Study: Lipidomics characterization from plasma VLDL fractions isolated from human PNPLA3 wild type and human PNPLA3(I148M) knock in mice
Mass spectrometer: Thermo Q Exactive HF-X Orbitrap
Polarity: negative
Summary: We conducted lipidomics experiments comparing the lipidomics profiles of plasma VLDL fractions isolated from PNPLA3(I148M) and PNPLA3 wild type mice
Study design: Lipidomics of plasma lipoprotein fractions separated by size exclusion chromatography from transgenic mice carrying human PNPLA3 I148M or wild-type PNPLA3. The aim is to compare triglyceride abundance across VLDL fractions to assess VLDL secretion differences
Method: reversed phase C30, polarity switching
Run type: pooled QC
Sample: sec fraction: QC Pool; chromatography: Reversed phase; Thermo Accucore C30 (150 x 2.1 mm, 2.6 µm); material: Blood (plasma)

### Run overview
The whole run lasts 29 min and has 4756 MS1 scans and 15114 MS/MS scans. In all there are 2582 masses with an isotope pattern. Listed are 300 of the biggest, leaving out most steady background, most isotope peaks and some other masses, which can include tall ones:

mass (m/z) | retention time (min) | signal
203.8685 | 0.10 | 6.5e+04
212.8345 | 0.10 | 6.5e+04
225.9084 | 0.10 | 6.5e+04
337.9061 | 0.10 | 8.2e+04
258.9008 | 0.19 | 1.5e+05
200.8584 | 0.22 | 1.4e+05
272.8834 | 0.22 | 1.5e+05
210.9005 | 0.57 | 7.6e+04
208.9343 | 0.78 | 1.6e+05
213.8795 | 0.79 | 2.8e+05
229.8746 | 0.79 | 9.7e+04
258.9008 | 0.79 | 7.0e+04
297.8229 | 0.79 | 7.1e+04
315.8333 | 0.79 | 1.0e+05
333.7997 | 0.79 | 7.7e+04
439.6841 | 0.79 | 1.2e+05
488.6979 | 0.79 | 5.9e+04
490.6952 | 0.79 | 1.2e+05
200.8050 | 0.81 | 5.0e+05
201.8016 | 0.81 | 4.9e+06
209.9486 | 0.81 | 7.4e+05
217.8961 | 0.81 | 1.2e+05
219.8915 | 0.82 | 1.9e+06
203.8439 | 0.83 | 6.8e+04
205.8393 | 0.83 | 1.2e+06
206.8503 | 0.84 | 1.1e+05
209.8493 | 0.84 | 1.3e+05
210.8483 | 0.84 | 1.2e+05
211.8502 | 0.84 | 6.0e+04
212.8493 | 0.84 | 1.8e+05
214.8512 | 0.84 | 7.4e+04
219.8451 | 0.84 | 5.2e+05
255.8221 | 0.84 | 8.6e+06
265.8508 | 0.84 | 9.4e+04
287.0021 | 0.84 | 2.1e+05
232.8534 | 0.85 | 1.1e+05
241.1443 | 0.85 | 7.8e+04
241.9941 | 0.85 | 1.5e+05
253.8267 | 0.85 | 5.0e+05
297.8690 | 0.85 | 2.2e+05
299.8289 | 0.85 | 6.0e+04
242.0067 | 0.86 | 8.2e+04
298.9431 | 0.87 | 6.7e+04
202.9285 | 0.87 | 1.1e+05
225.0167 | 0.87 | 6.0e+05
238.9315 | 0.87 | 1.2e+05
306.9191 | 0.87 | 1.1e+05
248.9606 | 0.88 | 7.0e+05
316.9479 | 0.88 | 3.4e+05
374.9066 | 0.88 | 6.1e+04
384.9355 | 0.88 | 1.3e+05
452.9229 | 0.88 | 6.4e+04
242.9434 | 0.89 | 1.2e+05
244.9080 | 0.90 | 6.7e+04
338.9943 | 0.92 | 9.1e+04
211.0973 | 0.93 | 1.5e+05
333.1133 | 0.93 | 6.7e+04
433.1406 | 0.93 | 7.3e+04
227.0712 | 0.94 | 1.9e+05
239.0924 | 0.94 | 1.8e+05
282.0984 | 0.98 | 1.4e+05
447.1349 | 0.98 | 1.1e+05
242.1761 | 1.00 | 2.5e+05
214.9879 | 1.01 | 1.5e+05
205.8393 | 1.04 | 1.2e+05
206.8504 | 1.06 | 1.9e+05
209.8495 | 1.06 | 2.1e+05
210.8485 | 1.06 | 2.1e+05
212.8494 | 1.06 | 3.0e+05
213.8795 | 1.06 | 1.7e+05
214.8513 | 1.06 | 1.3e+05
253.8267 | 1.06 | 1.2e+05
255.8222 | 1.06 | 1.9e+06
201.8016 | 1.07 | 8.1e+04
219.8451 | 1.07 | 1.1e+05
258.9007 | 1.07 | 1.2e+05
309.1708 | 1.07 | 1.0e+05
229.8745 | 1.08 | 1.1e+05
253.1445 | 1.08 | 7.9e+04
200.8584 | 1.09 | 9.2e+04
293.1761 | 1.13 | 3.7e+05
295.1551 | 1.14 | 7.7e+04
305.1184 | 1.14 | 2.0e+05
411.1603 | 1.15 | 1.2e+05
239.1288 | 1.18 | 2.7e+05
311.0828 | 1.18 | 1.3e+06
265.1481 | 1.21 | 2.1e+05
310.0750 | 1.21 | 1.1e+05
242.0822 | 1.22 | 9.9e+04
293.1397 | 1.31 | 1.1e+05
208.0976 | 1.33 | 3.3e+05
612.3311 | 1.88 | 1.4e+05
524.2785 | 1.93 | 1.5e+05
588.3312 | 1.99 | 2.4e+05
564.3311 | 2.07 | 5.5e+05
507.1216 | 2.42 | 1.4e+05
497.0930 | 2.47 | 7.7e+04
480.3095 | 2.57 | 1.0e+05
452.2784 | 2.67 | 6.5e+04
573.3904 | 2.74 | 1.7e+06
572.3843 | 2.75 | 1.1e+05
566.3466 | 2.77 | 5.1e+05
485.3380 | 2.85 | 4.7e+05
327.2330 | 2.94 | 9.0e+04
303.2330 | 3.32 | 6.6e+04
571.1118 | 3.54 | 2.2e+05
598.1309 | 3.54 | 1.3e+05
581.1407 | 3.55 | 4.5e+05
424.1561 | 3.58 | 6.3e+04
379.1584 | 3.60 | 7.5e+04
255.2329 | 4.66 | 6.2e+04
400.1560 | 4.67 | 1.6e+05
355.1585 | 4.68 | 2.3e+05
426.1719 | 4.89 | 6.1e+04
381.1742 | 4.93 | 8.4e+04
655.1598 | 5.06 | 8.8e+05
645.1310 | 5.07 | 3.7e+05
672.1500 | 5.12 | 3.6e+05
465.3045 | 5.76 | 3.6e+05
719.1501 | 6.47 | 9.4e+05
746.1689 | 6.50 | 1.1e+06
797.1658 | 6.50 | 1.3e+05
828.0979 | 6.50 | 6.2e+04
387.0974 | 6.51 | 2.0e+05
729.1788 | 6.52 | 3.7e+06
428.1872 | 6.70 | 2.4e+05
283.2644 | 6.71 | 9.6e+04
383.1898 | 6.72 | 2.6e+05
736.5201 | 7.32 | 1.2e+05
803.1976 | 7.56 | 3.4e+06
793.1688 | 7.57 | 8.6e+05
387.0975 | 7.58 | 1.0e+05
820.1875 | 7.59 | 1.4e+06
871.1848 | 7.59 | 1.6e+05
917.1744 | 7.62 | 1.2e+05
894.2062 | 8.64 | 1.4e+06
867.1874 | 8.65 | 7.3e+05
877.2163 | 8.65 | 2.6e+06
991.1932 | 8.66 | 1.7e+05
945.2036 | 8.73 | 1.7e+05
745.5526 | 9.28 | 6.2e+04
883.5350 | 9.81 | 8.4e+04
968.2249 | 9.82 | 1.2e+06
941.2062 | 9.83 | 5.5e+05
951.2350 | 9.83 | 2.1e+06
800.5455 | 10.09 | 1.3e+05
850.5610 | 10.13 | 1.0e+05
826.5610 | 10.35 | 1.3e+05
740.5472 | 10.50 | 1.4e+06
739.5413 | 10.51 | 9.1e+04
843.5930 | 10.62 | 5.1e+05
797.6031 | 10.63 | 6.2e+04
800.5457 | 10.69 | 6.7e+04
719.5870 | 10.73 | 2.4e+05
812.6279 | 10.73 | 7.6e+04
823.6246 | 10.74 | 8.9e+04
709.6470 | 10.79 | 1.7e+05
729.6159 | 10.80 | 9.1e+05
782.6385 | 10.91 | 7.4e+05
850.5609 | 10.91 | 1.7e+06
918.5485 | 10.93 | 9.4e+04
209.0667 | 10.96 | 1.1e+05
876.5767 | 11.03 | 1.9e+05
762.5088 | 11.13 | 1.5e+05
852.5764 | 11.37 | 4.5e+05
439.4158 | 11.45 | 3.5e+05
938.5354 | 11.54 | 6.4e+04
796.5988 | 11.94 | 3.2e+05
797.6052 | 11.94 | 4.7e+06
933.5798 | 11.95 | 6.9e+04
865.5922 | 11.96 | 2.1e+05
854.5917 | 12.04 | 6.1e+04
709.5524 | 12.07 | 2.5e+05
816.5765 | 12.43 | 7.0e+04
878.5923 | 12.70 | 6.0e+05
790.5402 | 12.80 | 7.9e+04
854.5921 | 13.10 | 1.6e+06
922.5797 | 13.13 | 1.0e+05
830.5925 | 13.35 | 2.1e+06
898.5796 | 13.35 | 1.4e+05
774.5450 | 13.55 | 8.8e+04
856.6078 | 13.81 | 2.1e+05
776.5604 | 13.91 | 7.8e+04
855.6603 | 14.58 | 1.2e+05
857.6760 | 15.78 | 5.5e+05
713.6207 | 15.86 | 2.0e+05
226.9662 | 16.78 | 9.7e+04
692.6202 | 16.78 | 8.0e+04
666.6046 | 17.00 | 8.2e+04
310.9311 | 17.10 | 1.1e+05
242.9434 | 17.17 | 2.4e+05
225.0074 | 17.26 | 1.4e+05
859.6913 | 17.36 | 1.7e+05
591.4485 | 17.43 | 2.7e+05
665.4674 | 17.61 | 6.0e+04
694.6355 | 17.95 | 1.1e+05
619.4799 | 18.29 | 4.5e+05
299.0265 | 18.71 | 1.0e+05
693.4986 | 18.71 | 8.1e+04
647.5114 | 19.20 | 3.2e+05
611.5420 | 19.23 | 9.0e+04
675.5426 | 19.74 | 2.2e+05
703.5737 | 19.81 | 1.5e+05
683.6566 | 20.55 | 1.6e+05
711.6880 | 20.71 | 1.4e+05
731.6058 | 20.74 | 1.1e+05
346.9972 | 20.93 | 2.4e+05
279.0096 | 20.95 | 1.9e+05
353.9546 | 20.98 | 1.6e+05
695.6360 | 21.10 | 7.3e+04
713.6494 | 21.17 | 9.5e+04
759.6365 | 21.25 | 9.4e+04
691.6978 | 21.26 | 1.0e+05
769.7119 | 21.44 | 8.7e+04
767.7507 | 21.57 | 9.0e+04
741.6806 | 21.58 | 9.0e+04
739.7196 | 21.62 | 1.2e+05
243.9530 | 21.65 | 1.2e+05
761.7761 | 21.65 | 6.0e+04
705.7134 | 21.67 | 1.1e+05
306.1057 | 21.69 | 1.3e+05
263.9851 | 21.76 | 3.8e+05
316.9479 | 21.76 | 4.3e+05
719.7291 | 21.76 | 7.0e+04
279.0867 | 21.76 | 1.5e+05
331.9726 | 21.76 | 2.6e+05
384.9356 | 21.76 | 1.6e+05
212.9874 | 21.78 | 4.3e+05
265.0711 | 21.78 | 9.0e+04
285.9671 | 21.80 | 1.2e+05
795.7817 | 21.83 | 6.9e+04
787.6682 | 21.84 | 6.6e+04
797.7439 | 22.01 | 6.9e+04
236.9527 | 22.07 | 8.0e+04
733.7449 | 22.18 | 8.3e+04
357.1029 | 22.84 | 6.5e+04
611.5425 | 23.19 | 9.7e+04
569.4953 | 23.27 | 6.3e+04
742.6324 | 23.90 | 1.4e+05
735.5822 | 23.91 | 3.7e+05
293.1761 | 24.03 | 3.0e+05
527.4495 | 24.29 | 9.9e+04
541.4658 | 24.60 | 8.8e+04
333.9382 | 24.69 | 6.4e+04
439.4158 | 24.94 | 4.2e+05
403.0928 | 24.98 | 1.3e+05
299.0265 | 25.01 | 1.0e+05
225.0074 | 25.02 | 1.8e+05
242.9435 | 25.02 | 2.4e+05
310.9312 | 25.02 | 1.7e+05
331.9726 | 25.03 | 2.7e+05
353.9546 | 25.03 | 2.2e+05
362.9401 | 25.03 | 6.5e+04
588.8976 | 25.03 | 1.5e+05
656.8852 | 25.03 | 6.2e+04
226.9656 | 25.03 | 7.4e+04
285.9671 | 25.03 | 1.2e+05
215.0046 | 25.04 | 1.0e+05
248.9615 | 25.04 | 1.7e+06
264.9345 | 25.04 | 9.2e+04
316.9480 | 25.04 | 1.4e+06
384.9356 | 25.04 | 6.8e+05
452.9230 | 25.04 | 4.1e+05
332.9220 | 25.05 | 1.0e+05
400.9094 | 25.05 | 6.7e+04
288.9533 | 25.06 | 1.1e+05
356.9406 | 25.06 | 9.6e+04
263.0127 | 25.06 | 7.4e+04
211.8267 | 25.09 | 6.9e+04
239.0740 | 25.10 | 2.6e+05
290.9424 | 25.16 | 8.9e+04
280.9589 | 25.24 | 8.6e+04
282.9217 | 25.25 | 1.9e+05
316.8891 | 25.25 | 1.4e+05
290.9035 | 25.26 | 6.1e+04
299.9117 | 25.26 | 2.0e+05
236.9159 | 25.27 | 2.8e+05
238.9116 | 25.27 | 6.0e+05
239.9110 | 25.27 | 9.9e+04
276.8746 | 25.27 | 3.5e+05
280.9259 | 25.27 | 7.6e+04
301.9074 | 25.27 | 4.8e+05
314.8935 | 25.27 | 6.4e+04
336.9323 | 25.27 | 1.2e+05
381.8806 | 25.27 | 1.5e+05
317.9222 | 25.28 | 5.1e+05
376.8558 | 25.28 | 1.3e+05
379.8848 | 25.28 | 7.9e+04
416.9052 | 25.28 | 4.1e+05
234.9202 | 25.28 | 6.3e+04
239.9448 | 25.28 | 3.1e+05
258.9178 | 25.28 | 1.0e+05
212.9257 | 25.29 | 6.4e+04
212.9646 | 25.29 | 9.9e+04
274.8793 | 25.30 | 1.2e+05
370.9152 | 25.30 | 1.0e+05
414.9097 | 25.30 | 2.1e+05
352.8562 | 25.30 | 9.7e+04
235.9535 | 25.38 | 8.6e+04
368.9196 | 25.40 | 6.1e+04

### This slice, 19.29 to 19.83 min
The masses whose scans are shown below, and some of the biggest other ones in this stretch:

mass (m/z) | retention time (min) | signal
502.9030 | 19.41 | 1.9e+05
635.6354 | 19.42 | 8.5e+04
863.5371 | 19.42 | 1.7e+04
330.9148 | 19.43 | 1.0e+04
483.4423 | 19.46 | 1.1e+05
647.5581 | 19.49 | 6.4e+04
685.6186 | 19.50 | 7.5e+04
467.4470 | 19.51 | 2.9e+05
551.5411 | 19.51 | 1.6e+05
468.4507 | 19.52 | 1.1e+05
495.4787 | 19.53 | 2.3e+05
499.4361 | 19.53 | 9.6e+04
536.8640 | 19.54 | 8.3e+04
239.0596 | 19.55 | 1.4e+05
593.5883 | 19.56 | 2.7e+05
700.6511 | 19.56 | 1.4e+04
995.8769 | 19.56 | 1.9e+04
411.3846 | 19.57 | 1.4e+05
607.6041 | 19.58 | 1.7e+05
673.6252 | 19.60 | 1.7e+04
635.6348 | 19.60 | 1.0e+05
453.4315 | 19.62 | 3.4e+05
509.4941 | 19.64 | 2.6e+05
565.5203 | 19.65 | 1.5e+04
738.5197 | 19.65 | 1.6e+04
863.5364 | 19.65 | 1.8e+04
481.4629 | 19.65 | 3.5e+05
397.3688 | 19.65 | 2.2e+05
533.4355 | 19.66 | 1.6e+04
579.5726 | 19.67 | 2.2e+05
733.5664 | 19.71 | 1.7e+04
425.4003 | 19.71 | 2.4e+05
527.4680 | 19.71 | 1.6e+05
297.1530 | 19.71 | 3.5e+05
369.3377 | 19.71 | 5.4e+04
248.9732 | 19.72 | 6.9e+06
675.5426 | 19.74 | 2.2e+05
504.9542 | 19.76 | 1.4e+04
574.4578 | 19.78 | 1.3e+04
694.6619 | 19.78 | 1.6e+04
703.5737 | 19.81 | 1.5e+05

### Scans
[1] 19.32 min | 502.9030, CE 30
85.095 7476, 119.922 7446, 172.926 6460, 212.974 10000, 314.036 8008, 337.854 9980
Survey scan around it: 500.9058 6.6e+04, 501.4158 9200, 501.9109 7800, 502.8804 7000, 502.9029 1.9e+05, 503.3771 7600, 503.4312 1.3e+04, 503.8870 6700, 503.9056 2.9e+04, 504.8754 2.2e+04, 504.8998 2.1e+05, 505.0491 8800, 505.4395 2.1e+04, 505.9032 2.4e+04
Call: Reads as inorganic or metal-containing ion. Estimated probability 0.65.

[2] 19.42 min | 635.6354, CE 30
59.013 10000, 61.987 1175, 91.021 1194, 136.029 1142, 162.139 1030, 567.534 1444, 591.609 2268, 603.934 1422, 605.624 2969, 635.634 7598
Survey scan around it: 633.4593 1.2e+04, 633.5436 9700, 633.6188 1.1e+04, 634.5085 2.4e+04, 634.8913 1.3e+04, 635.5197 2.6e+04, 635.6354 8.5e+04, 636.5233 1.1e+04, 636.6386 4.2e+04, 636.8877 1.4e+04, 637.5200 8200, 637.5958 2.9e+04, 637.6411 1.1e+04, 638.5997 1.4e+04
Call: Neutral losses: CH2O to 605.624.

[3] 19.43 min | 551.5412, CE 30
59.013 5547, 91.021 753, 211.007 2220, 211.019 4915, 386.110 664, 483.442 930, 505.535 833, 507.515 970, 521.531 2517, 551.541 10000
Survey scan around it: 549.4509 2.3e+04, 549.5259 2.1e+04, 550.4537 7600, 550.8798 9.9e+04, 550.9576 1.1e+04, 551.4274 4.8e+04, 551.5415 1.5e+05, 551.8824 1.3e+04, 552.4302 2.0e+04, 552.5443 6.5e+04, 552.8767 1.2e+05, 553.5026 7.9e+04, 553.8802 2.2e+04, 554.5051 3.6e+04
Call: Tentative composition C36H71O3-.

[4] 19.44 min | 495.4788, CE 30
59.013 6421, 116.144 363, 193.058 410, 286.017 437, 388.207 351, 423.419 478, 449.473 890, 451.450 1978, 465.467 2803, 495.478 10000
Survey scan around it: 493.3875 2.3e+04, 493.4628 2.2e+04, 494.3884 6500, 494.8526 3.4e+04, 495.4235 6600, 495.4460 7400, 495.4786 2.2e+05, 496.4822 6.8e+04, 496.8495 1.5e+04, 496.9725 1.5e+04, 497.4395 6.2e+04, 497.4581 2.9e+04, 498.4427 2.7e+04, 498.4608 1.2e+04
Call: Composition C32H63O3-; not identified further.

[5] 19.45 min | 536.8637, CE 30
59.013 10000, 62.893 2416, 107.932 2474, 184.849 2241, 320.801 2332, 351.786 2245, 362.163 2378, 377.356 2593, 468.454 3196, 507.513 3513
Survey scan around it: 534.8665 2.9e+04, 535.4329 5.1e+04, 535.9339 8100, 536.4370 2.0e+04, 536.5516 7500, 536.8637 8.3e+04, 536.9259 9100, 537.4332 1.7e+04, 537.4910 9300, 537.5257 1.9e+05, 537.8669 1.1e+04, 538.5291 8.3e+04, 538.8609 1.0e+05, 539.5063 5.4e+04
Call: Reads as inorganic or metal-containing ion. Estimated probability 0.65.

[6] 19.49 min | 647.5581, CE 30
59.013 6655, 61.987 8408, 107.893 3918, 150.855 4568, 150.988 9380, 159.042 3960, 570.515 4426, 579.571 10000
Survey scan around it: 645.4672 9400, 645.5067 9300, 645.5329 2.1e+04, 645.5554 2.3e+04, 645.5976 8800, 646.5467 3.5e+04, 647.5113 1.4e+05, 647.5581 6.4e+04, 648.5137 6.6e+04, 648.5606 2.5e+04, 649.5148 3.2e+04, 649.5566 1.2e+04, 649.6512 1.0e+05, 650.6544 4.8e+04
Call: Reads as inorganic or metal-containing ion. Estimated probability 0.65. The spectrum may be mixed.

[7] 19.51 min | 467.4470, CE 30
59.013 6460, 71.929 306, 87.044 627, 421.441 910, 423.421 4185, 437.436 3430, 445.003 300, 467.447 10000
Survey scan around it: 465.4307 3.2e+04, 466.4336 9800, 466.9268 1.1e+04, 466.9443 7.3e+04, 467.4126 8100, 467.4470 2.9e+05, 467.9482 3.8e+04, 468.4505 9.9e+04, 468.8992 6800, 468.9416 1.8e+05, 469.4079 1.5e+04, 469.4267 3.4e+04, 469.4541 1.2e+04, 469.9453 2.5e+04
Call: Composition C30H59O3-; not identified further. Estimated probability 0.99.
Peak formulas, by exact mass:
- 59.013 C2H3O2-
- 87.044 C4H7O2-
- 421.441 C29H57O- (loss of CH2O2)
- 423.421 C28H55O2- (loss of C2H4O)
- 437.436 C29H57O2- (loss of CH2O)
- 467.447 C30H59O3- precursor

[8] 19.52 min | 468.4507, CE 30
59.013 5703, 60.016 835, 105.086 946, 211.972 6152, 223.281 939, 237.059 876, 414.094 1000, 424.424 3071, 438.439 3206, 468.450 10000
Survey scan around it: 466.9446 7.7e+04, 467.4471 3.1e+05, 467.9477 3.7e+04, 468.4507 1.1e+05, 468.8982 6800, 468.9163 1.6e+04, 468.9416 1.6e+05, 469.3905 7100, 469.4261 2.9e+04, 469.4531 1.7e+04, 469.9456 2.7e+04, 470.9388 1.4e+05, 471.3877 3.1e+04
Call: Composition C30H59O3-; not identified further. The selected precursor is its M+1 isotope peak. The spectrum may be mixed.

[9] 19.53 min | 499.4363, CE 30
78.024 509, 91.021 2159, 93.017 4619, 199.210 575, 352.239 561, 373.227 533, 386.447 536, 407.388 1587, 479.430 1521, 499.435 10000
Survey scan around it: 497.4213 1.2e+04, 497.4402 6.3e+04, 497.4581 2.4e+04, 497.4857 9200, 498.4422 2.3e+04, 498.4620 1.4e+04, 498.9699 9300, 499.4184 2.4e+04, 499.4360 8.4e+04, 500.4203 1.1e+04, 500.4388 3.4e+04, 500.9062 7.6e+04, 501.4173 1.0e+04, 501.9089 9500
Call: Tentative composition C30H59O5-. This ion alone may not settle the call.

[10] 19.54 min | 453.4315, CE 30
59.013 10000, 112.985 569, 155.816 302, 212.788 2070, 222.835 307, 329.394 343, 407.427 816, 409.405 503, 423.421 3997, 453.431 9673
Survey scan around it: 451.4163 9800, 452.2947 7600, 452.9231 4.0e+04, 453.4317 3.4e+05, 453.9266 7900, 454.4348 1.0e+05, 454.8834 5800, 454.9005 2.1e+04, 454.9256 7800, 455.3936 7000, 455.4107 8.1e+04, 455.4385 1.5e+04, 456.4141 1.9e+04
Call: Composition C29H57O3-; not identified further.

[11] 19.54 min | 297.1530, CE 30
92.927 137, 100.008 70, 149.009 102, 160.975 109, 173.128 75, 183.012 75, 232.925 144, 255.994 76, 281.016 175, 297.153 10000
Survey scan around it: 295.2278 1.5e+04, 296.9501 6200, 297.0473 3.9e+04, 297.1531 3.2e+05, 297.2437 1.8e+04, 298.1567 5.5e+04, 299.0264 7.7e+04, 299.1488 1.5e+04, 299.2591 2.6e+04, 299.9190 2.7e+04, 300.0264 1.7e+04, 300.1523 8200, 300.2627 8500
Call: Tentative composition C16H25O3S-. This spectrum alone may not be enough to confirm it.

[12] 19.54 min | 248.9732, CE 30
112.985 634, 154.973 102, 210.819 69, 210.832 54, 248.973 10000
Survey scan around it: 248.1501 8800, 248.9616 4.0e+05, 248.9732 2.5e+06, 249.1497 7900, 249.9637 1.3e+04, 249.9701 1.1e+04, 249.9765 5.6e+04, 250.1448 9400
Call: Reads as inorganic or metal-containing ion. Estimated probability 0.65.

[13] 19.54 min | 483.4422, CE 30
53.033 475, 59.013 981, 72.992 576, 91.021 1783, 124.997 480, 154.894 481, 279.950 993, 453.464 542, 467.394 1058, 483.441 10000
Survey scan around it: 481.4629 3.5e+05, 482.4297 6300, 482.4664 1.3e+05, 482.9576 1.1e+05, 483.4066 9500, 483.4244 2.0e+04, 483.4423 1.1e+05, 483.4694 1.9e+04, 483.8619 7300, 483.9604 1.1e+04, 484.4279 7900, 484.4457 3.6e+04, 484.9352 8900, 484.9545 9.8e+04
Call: Tentative composition C30H59O4-. The spectrum may be mixed.

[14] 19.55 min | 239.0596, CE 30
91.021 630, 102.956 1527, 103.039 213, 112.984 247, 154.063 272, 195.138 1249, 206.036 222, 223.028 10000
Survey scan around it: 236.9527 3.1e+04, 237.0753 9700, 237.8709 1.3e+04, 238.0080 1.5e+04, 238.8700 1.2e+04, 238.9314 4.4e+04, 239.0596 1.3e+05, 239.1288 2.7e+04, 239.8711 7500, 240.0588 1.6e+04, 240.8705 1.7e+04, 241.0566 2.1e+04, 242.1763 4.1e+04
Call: Candidate ion formulas, none certain: C8H15O6S-, score 0.13.

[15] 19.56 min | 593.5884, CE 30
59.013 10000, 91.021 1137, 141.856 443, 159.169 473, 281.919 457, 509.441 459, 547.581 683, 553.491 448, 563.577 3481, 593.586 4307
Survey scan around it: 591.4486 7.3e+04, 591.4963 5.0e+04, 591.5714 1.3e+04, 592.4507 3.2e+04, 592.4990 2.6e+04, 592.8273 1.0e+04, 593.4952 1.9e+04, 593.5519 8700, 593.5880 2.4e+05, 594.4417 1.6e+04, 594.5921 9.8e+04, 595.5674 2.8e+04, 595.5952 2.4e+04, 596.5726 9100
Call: Tentative composition C39H77O3-.

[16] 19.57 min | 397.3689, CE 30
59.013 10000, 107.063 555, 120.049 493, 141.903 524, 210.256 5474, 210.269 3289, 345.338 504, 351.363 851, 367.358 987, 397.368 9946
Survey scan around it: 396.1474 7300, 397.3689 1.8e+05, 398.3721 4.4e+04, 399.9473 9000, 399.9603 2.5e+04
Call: Composition C25H49O3-; not identified further.

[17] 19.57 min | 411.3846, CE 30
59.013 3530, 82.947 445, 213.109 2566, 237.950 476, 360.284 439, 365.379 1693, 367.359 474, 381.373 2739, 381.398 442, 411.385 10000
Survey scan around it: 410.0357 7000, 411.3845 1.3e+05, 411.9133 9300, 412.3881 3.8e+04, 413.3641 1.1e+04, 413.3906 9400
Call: Neutral losses: CH2O to 381.373, CH2O2 to 365.379.

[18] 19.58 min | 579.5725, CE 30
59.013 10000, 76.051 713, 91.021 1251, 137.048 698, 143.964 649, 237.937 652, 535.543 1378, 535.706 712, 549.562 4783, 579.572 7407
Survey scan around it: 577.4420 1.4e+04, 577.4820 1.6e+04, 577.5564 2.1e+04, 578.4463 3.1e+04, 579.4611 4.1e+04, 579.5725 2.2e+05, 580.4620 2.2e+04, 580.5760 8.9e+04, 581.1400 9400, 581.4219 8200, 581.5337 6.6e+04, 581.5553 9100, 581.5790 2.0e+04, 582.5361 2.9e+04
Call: Tentative composition C38H75O3-.

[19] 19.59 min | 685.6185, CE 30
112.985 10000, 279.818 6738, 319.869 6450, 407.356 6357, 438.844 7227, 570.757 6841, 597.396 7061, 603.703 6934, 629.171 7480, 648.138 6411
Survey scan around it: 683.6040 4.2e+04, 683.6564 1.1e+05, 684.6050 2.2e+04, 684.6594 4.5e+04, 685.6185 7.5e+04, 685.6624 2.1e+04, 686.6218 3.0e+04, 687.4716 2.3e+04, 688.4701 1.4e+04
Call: Reads as inorganic or metal-containing ion. Estimated probability 0.65.

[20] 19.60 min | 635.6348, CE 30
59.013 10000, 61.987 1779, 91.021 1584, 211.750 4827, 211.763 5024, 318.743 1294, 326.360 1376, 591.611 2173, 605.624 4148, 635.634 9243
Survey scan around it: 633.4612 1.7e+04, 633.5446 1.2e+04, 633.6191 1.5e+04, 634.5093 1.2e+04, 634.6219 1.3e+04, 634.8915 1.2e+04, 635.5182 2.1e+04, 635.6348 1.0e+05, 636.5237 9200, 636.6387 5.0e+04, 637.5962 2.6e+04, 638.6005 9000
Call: Reads as inorganic or metal-containing ion. Estimated probability 0.65.

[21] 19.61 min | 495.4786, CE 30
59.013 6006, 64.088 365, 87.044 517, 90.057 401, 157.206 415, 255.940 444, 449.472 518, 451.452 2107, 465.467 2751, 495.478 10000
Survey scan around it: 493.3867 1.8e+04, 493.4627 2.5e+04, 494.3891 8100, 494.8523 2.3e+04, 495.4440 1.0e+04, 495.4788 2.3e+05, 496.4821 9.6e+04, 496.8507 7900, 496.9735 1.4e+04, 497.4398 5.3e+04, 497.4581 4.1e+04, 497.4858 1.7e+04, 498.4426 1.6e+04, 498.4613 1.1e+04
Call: Composition C32H63O3-; not identified further. Estimated probability 0.99.
Peak formulas, by exact mass:
- 59.013 C2H3O2-
- 449.472 C31H61O- (loss of CH2O2)
- 451.452 C30H59O2- (loss of C2H4O)
- 465.467 C31H61O2- (loss of CH2O)
- 495.478 C32H63O3- precursor

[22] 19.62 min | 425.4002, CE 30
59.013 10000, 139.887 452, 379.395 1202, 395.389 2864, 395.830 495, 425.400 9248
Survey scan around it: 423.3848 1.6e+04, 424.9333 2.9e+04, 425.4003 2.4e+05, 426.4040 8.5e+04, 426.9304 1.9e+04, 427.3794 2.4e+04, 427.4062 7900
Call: Composition C27H53O3-; not identified further.

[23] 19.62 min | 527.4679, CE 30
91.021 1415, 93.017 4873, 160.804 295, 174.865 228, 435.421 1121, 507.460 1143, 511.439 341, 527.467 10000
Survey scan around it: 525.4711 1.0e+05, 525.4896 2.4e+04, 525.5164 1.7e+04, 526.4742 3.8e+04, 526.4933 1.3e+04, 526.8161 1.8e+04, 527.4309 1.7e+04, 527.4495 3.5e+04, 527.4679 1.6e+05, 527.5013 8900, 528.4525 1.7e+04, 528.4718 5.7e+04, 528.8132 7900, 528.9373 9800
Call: Composition C32H63O5-; not identified further. This ion alone may not settle the call.

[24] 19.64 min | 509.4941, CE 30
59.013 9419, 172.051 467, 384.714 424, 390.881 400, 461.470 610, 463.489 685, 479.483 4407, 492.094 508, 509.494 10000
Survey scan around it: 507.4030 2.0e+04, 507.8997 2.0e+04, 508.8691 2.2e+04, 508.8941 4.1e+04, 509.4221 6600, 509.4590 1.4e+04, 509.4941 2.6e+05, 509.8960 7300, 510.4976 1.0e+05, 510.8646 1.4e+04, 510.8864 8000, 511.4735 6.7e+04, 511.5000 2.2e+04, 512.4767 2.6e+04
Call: Tentative composition C33H65O3-.

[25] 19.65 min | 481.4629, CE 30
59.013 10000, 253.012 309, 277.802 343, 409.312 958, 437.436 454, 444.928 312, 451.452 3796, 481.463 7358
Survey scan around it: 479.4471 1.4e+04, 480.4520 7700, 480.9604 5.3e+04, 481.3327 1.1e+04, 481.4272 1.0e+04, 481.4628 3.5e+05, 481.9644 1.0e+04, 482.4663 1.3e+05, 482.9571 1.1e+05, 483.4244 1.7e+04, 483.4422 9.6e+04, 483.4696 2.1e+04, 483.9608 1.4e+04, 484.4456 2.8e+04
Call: Composition C31H61O3-; not identified further.

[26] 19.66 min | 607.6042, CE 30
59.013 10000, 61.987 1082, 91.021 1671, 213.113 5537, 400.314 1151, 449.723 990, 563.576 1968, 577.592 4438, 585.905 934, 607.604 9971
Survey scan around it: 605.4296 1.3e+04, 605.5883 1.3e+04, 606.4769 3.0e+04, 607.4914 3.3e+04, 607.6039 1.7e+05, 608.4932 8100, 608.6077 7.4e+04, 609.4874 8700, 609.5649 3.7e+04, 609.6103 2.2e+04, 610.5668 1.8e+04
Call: Tentative composition C40H79O3-.

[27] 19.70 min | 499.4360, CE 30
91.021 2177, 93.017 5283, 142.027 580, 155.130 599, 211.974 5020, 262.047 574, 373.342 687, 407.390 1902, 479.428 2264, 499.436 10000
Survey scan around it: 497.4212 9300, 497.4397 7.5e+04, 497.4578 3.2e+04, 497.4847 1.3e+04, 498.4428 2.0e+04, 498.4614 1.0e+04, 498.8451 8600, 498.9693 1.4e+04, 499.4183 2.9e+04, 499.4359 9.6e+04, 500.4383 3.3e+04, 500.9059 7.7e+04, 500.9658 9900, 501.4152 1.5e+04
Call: Tentative composition C30H59O5-. This ion alone may not settle the call. Much of the strong signal is not assigned to this ion.

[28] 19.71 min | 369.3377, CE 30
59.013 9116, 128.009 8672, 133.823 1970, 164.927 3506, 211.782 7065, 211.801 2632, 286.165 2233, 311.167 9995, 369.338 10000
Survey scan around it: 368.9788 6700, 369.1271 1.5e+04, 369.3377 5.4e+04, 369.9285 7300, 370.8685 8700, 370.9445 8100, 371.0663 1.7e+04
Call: Tentative composition C23H45O3-. Much of the strong signal is not assigned to this ion.

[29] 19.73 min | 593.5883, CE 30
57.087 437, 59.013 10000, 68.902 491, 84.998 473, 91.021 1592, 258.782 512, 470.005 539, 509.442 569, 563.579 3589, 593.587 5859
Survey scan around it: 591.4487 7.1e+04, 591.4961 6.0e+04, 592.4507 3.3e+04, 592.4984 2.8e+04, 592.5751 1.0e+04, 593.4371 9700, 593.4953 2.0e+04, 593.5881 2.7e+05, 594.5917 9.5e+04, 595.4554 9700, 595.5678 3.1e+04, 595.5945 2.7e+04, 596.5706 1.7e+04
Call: Tentative composition C39H77O3-.

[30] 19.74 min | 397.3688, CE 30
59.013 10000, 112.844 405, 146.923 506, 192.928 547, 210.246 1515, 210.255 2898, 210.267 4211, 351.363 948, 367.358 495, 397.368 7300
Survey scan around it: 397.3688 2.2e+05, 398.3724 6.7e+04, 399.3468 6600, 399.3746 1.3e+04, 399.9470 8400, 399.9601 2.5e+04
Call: Composition C25H49O3-; not identified further.

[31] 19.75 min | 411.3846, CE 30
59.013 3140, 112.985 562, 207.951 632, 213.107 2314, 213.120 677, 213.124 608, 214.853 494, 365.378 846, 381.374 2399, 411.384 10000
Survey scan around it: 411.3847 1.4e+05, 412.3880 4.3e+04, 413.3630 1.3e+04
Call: Tentative composition C26H51O3-.

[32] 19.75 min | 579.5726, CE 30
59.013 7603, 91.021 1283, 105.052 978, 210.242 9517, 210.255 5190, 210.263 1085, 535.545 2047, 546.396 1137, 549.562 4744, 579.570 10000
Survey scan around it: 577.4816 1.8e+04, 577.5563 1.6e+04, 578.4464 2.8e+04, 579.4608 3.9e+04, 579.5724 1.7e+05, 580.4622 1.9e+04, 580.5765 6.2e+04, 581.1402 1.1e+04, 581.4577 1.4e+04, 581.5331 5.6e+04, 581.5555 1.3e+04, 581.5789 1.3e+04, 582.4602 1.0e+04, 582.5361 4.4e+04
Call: Tentative composition C38H75O3-.

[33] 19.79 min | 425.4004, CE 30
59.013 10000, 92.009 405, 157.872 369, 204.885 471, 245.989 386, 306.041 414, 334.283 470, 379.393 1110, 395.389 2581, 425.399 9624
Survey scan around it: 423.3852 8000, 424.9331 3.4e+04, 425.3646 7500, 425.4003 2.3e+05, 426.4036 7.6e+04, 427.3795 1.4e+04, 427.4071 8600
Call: Composition C27H53O3-; not identified further.

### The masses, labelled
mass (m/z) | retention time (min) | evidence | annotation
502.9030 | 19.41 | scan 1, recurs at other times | probably an inorganic or metal-containing ion (perhaps background, or a peak's tail)
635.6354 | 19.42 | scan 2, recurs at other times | not assigned (perhaps background, or a peak's tail)
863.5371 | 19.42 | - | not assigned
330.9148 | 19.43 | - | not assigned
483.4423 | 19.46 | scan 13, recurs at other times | tentatively C30H59O4- (the spectrum may be mixed) (perhaps background, or a peak's tail)
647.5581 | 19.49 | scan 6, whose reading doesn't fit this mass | not assigned
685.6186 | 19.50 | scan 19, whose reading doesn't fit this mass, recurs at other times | not assigned (perhaps background, or a peak's tail)
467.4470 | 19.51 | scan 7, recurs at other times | C30H59O3- (perhaps background, or a peak's tail)
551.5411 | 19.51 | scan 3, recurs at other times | tentatively C36H71O3- (perhaps background, or a peak's tail)
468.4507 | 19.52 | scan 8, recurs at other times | perhaps an isotope peak of C30H59O3- (perhaps background, or a peak's tail)
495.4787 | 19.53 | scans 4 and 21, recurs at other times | probably C32H63O3- (perhaps background, or a peak's tail)
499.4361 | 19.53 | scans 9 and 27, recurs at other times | tentatively C30H59O5- (perhaps background, or a peak's tail)
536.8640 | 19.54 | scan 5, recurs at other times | probably an inorganic or metal-containing ion (perhaps background, or a peak's tail)
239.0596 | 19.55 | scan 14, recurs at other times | not assigned (perhaps background, or a peak's tail)
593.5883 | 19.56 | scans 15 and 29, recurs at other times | tentatively C39H77O3- (perhaps background, or a peak's tail)
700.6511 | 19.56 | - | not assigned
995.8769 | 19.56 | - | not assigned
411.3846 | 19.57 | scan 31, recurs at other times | tentatively C26H51O3- (perhaps background, or a peak's tail)
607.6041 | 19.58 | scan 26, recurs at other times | tentatively C40H79O3- (perhaps background, or a peak's tail)
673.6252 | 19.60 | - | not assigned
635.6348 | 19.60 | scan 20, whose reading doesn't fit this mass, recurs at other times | not assigned (perhaps background, or a peak's tail)
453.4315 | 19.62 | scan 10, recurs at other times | probably C29H57O3- (perhaps background, or a peak's tail)
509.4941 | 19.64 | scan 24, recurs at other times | tentatively C33H65O3- (perhaps background, or a peak's tail)
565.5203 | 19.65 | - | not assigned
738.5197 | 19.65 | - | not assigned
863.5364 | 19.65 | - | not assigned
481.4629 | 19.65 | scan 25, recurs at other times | probably C31H61O3- (perhaps background, or a peak's tail)
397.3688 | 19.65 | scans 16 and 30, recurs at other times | probably C25H49O3- (perhaps background, or a peak's tail)
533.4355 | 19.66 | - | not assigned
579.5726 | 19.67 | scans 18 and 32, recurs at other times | tentatively C38H75O3- (perhaps background, or a peak's tail)
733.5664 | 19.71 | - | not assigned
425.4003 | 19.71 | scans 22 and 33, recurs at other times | probably C27H53O3- (perhaps background, or a peak's tail)
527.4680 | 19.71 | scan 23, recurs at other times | probably C32H63O5- (perhaps background, or a peak's tail)
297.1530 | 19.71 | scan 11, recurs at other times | tentatively C16H25O3S- (perhaps background, or a peak's tail)
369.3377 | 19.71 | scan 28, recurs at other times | tentatively C23H45O3- (the spectrum may be mixed) (perhaps background, or a peak's tail)
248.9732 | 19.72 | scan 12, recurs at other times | probably an inorganic or metal-containing ion (perhaps background, or a peak's tail)
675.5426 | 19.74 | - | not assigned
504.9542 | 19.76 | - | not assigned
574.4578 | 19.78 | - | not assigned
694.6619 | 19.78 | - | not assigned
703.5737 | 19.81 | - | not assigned